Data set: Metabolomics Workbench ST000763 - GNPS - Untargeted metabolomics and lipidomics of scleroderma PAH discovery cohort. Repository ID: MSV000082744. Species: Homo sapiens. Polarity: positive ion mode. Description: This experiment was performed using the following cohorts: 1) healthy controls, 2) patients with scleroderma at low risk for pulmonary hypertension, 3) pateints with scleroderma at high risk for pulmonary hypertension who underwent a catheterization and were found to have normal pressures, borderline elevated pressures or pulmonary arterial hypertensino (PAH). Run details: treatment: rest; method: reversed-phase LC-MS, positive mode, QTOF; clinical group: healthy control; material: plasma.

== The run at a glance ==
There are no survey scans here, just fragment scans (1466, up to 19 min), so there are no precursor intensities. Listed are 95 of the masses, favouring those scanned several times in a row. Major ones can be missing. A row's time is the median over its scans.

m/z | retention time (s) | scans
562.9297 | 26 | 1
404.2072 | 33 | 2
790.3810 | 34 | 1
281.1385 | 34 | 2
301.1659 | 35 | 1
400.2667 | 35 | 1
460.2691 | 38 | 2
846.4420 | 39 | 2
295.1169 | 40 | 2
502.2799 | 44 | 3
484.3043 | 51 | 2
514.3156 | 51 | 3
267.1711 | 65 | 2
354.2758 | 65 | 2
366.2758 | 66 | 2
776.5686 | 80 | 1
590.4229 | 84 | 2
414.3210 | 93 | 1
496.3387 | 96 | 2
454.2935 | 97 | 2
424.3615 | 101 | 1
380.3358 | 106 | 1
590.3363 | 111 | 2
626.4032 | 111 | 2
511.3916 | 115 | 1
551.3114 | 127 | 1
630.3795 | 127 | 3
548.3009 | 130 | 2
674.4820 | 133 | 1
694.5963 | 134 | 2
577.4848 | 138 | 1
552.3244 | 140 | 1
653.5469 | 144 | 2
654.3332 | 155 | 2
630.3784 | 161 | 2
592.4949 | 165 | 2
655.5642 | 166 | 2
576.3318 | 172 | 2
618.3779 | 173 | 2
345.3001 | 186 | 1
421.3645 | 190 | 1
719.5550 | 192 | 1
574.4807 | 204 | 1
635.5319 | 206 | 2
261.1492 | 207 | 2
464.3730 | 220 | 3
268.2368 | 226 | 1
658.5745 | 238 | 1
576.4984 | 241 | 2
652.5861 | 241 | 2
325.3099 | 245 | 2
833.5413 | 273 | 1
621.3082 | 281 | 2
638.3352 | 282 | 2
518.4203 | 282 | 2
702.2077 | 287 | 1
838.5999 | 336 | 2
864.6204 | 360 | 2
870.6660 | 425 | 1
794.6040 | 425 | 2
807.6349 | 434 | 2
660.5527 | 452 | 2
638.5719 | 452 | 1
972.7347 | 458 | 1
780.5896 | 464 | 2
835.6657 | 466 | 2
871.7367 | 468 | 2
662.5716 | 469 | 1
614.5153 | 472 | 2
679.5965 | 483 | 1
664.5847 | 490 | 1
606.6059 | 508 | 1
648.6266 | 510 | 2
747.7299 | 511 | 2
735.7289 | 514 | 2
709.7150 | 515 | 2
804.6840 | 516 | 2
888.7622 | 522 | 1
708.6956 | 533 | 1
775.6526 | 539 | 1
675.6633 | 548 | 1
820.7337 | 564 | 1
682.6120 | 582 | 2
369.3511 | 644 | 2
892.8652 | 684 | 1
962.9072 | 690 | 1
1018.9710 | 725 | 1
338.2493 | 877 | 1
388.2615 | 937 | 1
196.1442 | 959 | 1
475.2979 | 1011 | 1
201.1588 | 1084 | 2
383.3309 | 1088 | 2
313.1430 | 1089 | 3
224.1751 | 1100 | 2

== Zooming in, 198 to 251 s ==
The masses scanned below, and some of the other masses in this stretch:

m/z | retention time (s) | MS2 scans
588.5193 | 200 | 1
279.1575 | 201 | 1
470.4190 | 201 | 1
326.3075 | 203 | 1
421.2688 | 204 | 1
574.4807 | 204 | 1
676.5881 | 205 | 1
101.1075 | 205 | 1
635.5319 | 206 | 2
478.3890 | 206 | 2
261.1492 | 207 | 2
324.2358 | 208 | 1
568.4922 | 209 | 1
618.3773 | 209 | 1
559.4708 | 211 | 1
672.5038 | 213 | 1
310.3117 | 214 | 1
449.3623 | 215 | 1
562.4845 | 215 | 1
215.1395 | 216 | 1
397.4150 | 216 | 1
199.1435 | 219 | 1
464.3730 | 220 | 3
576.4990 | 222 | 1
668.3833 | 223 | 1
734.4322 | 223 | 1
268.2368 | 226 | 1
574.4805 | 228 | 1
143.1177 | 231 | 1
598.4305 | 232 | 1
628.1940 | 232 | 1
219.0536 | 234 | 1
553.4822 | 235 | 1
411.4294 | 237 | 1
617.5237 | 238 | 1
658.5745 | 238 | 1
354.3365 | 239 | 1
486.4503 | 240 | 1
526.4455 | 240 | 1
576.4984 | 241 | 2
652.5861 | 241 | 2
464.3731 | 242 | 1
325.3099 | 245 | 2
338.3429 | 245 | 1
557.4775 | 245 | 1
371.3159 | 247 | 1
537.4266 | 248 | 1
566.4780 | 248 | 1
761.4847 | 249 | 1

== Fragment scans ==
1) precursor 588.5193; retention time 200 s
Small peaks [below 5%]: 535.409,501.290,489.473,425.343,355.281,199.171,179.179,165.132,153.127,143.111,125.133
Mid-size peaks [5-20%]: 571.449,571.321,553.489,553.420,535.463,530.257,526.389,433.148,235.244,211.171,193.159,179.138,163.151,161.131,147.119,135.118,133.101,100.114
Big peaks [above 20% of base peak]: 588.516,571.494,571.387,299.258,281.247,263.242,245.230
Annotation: Likely hexadecoxycarbonyloxy hexadecyl carbonate, CCCCCCCCCCCCCCCCOC(=O)OOC(=O)OCCCCCCCCCCCCCCCC or a close isomer (C34H66O6, [M+NH4]+).
Peak formulas, by exact mass:
  588.516 = C34H70NO6+ precursor
  571.494 = C34H67O6+ (NH3 lost)
  299.258 = C18H35O3+
  281.247 = C18H33O2+
  211.171 = C13H23O2+
  193.159 = C13H21O+
  135.118 = C10H15+
  133.101 = C10H13+

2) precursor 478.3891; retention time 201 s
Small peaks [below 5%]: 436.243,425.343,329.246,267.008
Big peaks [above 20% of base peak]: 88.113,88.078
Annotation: Best ion formula, uncertain: C29H52NO4+. This scan alone may not settle the call.
Peak formulas, by exact mass:
  425.343 = C29H45O2+ (2 H2O + NH3 lost)
  88.113 = C5H14N+

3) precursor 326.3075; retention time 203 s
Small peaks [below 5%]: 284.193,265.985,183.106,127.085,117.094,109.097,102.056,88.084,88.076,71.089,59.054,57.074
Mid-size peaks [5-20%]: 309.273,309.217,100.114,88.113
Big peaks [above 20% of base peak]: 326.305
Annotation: Small ions: 102.056 C4H8NO2+, 88.113 C5H14N+, 88.076 C4H10NO+.

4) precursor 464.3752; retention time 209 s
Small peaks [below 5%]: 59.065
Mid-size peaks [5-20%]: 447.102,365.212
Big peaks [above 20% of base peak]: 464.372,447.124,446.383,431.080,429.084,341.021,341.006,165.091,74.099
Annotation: Best ion formula, uncertain: C28H50NO4+. This scan alone may not settle the call. Much of the strong signal is not assigned to this ion.

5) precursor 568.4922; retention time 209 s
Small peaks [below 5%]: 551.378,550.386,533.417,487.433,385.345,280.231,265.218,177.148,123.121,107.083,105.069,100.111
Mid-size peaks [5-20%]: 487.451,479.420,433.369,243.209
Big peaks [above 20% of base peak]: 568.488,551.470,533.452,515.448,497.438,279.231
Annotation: Ion C34H66NO5+, likely [M+NH4]+ of C34H62O5; structure open. This scan alone may not settle the call.
Peak formulas, by exact mass:
  568.488 = C34H66NO5+ precursor
  551.470 = C34H63O5+ (NH3 lost)
  515.448 = C34H59O3+ (2 H2O + NH3 lost)
  497.438 = C34H57O2+
  487.451 = C33H59O2+
  279.231 = C18H31O2+

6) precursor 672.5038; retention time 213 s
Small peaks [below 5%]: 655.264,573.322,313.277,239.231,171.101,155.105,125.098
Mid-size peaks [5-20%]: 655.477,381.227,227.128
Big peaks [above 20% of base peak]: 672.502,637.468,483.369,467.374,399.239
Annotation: Best ion formula, uncertain: C37H70NO9+.
Peak formulas, by exact mass:
  672.502 = C37H70NO9+ precursor
  655.477 = C37H67O9+ (NH3 lost)
  637.468 = C37H65O8+ (H2O + NH3 lost)
  483.369 = C28H51O6+
  467.374 = C28H51O5+
  399.239 = C21H35O7+
  227.128 = C12H19O4+
  171.101 = C9H15O3+

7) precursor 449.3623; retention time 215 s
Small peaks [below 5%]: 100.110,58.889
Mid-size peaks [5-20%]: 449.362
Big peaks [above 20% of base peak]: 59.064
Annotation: Best ion formula, uncertain: C28H49O4+.

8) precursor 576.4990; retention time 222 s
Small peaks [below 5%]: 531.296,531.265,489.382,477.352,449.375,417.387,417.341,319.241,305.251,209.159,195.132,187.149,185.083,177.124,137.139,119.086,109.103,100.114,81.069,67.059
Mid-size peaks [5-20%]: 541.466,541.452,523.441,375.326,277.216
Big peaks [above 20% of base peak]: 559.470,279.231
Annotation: Ranked ion formulas (unconfirmed): C36H66NO4+ 0.85. If right, neutral C36H62O4, [M+NH4]+. If C36H66NO4+: fragments: 559.470 C36H63O4+, 541.466 C36H61O3+, 375.326 C25H43O2+, 279.231 C18H31O2+, 277.216 C18H29O2+, 81.069 C6H9+.

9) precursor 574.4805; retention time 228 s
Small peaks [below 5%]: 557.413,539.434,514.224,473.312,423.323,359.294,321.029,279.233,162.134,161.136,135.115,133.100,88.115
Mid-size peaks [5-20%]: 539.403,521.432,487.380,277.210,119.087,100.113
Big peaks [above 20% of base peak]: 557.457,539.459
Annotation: Composition C36H64NO4+; not identified further. This scan alone may not settle the call.
Peak formulas, by exact mass:
  557.457 = C36H61O4+ (NH3 lost)
  487.380 = C31H51O4+ (C5H13N lost)

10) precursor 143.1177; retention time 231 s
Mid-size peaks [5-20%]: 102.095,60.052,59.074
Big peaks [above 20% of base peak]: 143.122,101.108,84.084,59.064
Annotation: Ion C7H15N2O+, likely [M+H]+ of C7H14N2O; structure open.

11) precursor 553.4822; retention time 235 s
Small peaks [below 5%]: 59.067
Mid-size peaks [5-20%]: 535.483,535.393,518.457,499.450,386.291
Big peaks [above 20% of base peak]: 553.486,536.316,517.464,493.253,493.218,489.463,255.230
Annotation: Best ion formula, uncertain: C34H65O5+.

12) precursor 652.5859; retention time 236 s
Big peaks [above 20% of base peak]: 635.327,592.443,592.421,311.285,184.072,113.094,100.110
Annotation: Best ion formula, uncertain: C40H78NO5+. This scan alone may not settle the call.

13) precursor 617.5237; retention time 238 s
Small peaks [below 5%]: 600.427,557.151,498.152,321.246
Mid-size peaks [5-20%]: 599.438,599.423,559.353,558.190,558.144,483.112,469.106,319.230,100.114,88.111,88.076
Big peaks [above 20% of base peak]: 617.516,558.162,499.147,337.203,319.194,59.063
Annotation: Composition C38H69N2O4+; not identified further. Another ion of the same compound would help confirm this.

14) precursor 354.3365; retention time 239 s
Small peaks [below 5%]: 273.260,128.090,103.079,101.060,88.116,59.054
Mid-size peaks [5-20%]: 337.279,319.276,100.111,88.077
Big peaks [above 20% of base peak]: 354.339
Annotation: Best ion formula, uncertain: C22H44NO2+.

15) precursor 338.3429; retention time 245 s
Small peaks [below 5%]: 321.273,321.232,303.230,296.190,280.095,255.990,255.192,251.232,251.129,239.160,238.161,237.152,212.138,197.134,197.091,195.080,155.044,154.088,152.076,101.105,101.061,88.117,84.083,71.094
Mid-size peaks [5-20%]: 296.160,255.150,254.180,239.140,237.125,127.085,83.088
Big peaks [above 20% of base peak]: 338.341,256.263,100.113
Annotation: Best ion formula, uncertain: C22H44NO+.
Peak formulas, by exact mass:
  338.341 = C22H44NO+ precursor
  256.263 = C16H34NO+ (C6H10 lost)
  100.113 = C6H14N+

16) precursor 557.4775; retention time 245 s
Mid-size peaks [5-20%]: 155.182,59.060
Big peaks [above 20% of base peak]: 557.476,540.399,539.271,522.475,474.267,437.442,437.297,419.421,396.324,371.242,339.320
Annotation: Best ion formula, uncertain: C33H65O6+. Another ion of the same compound would help confirm this.

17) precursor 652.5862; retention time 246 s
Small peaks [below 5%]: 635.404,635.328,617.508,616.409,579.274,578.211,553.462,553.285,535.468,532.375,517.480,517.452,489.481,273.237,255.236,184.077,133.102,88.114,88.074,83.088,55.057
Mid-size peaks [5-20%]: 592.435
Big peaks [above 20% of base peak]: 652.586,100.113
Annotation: Best ion formula, uncertain: C40H78NO5+.
Peak formulas, by exact mass:
  652.586 = C40H78NO5+ precursor
  517.480 = C31H65O5+
  100.113 = C6H14N+

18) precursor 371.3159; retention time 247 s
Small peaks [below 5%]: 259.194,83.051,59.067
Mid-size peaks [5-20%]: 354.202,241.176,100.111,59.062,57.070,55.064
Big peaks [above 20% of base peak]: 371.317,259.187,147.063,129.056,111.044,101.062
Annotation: Ion C22H43O4+, likely [M+H]+ of C22H42O4; structure open. Class: Fatty Acyls. This scan alone may not settle the call.
Peak formulas, by exact mass:
  371.317 = C22H43O4+ precursor
  129.056 = C6H9O3+
  111.044 = C6H7O2+
  57.070 = C4H9+

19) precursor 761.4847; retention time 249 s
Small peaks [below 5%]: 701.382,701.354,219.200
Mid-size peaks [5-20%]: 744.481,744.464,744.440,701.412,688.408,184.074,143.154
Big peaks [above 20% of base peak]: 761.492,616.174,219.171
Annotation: Mass differences fit NH3 to 744.464. Small ions: 143.154 C8H19N2+.

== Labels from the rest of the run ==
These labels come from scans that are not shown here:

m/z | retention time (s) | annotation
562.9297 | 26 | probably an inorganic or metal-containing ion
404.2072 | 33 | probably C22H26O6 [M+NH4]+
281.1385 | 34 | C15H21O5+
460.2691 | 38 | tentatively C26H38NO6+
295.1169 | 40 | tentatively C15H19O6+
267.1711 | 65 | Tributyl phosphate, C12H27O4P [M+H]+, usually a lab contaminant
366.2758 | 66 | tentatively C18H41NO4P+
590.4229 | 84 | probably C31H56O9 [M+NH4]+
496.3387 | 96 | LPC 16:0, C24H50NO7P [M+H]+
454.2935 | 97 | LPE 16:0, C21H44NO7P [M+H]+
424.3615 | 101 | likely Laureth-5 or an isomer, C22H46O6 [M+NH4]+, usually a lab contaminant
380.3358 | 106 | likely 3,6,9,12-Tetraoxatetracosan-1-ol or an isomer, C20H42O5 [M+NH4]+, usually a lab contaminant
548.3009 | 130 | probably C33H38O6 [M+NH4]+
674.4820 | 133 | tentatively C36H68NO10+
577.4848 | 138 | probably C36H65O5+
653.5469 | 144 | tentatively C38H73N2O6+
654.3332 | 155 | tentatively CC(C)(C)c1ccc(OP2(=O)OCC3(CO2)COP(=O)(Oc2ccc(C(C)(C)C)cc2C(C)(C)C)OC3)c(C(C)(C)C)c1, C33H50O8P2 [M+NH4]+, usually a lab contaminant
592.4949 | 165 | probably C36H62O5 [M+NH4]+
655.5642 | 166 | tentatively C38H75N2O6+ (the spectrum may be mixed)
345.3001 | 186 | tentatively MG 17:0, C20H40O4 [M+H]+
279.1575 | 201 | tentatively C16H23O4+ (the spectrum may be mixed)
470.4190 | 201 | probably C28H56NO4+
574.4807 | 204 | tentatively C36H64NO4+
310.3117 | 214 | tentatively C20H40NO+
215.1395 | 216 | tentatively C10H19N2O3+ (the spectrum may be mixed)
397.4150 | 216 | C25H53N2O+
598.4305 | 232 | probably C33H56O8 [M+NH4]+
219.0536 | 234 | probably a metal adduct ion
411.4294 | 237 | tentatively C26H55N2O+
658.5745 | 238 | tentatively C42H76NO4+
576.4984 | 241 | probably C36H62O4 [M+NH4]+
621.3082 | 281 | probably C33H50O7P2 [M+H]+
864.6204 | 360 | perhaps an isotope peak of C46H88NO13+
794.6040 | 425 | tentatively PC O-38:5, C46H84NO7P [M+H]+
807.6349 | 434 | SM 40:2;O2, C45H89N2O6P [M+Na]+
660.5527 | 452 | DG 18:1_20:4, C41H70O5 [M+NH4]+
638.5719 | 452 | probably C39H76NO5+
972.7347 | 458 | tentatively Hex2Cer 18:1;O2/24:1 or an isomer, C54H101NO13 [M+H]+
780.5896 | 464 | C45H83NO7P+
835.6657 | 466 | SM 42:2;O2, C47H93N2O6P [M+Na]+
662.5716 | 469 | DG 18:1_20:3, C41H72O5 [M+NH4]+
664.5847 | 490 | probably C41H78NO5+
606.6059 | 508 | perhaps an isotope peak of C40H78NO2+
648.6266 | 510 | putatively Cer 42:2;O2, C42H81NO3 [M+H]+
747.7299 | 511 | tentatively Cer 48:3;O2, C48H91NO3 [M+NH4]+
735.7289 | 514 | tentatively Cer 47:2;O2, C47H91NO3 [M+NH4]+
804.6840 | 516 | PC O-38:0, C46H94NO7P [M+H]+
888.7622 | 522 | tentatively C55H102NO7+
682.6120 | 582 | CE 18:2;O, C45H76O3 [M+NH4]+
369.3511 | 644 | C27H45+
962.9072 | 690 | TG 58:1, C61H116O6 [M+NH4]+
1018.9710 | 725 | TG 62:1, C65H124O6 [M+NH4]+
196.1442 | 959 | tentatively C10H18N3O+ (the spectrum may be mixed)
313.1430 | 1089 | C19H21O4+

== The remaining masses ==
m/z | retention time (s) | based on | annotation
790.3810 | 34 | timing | probably [2M+NH4]+ of the molecule that gives 404.2072 (C22H26O6)
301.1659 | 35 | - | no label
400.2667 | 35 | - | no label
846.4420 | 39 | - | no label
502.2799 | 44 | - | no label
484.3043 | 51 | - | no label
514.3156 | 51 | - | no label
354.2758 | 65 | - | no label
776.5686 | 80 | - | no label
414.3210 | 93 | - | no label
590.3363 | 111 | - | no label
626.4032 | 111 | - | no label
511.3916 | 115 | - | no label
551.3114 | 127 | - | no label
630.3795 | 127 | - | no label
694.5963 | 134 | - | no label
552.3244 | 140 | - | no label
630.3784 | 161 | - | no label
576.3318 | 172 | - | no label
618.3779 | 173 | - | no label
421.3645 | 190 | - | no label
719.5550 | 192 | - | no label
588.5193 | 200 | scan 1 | likely hexadecoxycarbonyloxy hexadecyl carbonate or an isomer, C34H66O6 [M+NH4]+
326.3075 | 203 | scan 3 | no label
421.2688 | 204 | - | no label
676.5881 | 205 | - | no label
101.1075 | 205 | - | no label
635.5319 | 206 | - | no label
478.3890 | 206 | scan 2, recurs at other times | tentatively C29H52NO4+ (perhaps background, or a peak's tail)
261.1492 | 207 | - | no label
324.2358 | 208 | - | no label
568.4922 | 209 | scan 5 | probably C34H62O5 [M+NH4]+
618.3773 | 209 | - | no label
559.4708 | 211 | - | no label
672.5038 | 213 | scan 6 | tentatively C37H70NO9+
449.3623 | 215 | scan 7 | tentatively C28H49O4+
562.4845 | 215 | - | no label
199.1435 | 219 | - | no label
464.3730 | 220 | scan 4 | tentatively C28H50NO4+ (the spectrum may be mixed)
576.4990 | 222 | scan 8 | no label
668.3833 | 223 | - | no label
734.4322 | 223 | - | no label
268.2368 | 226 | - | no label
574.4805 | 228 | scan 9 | probably C36H64NO4+
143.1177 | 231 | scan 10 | probably C7H14N2O [M+H]+
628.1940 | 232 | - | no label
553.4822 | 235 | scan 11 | tentatively C34H65O5+
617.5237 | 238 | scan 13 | probably C38H69N2O4+
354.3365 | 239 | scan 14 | tentatively C22H44NO2+
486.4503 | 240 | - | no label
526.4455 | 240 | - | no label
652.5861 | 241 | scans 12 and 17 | tentatively C40H78NO5+
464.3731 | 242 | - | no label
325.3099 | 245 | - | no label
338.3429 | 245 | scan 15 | tentatively C22H44NO+
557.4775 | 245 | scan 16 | tentatively C33H65O6+
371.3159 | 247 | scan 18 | probably C22H42O4 [M+H]+
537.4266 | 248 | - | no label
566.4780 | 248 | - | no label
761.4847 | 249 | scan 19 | no label
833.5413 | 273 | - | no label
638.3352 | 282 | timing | probably [M+NH4]+ of the molecule that gives 621.3082 (C33H50O7P2)
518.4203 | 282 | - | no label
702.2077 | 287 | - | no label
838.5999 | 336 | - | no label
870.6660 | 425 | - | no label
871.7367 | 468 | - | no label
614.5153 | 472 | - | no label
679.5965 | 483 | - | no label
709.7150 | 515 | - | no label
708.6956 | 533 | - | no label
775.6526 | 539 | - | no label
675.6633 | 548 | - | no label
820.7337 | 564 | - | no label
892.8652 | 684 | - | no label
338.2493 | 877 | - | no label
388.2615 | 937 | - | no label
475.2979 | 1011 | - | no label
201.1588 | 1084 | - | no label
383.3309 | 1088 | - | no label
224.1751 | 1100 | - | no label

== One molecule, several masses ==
- At 33 s, 2 masses probably come from one molecule, C22H26O6: 404.2072 [M+NH4]+ and 790.3810 [2M+NH4]+.
- At 281 s, 2 masses probably come from one molecule, C33H50O7P2: 621.3082 [M+H]+ and 638.3352 [M+NH4]+.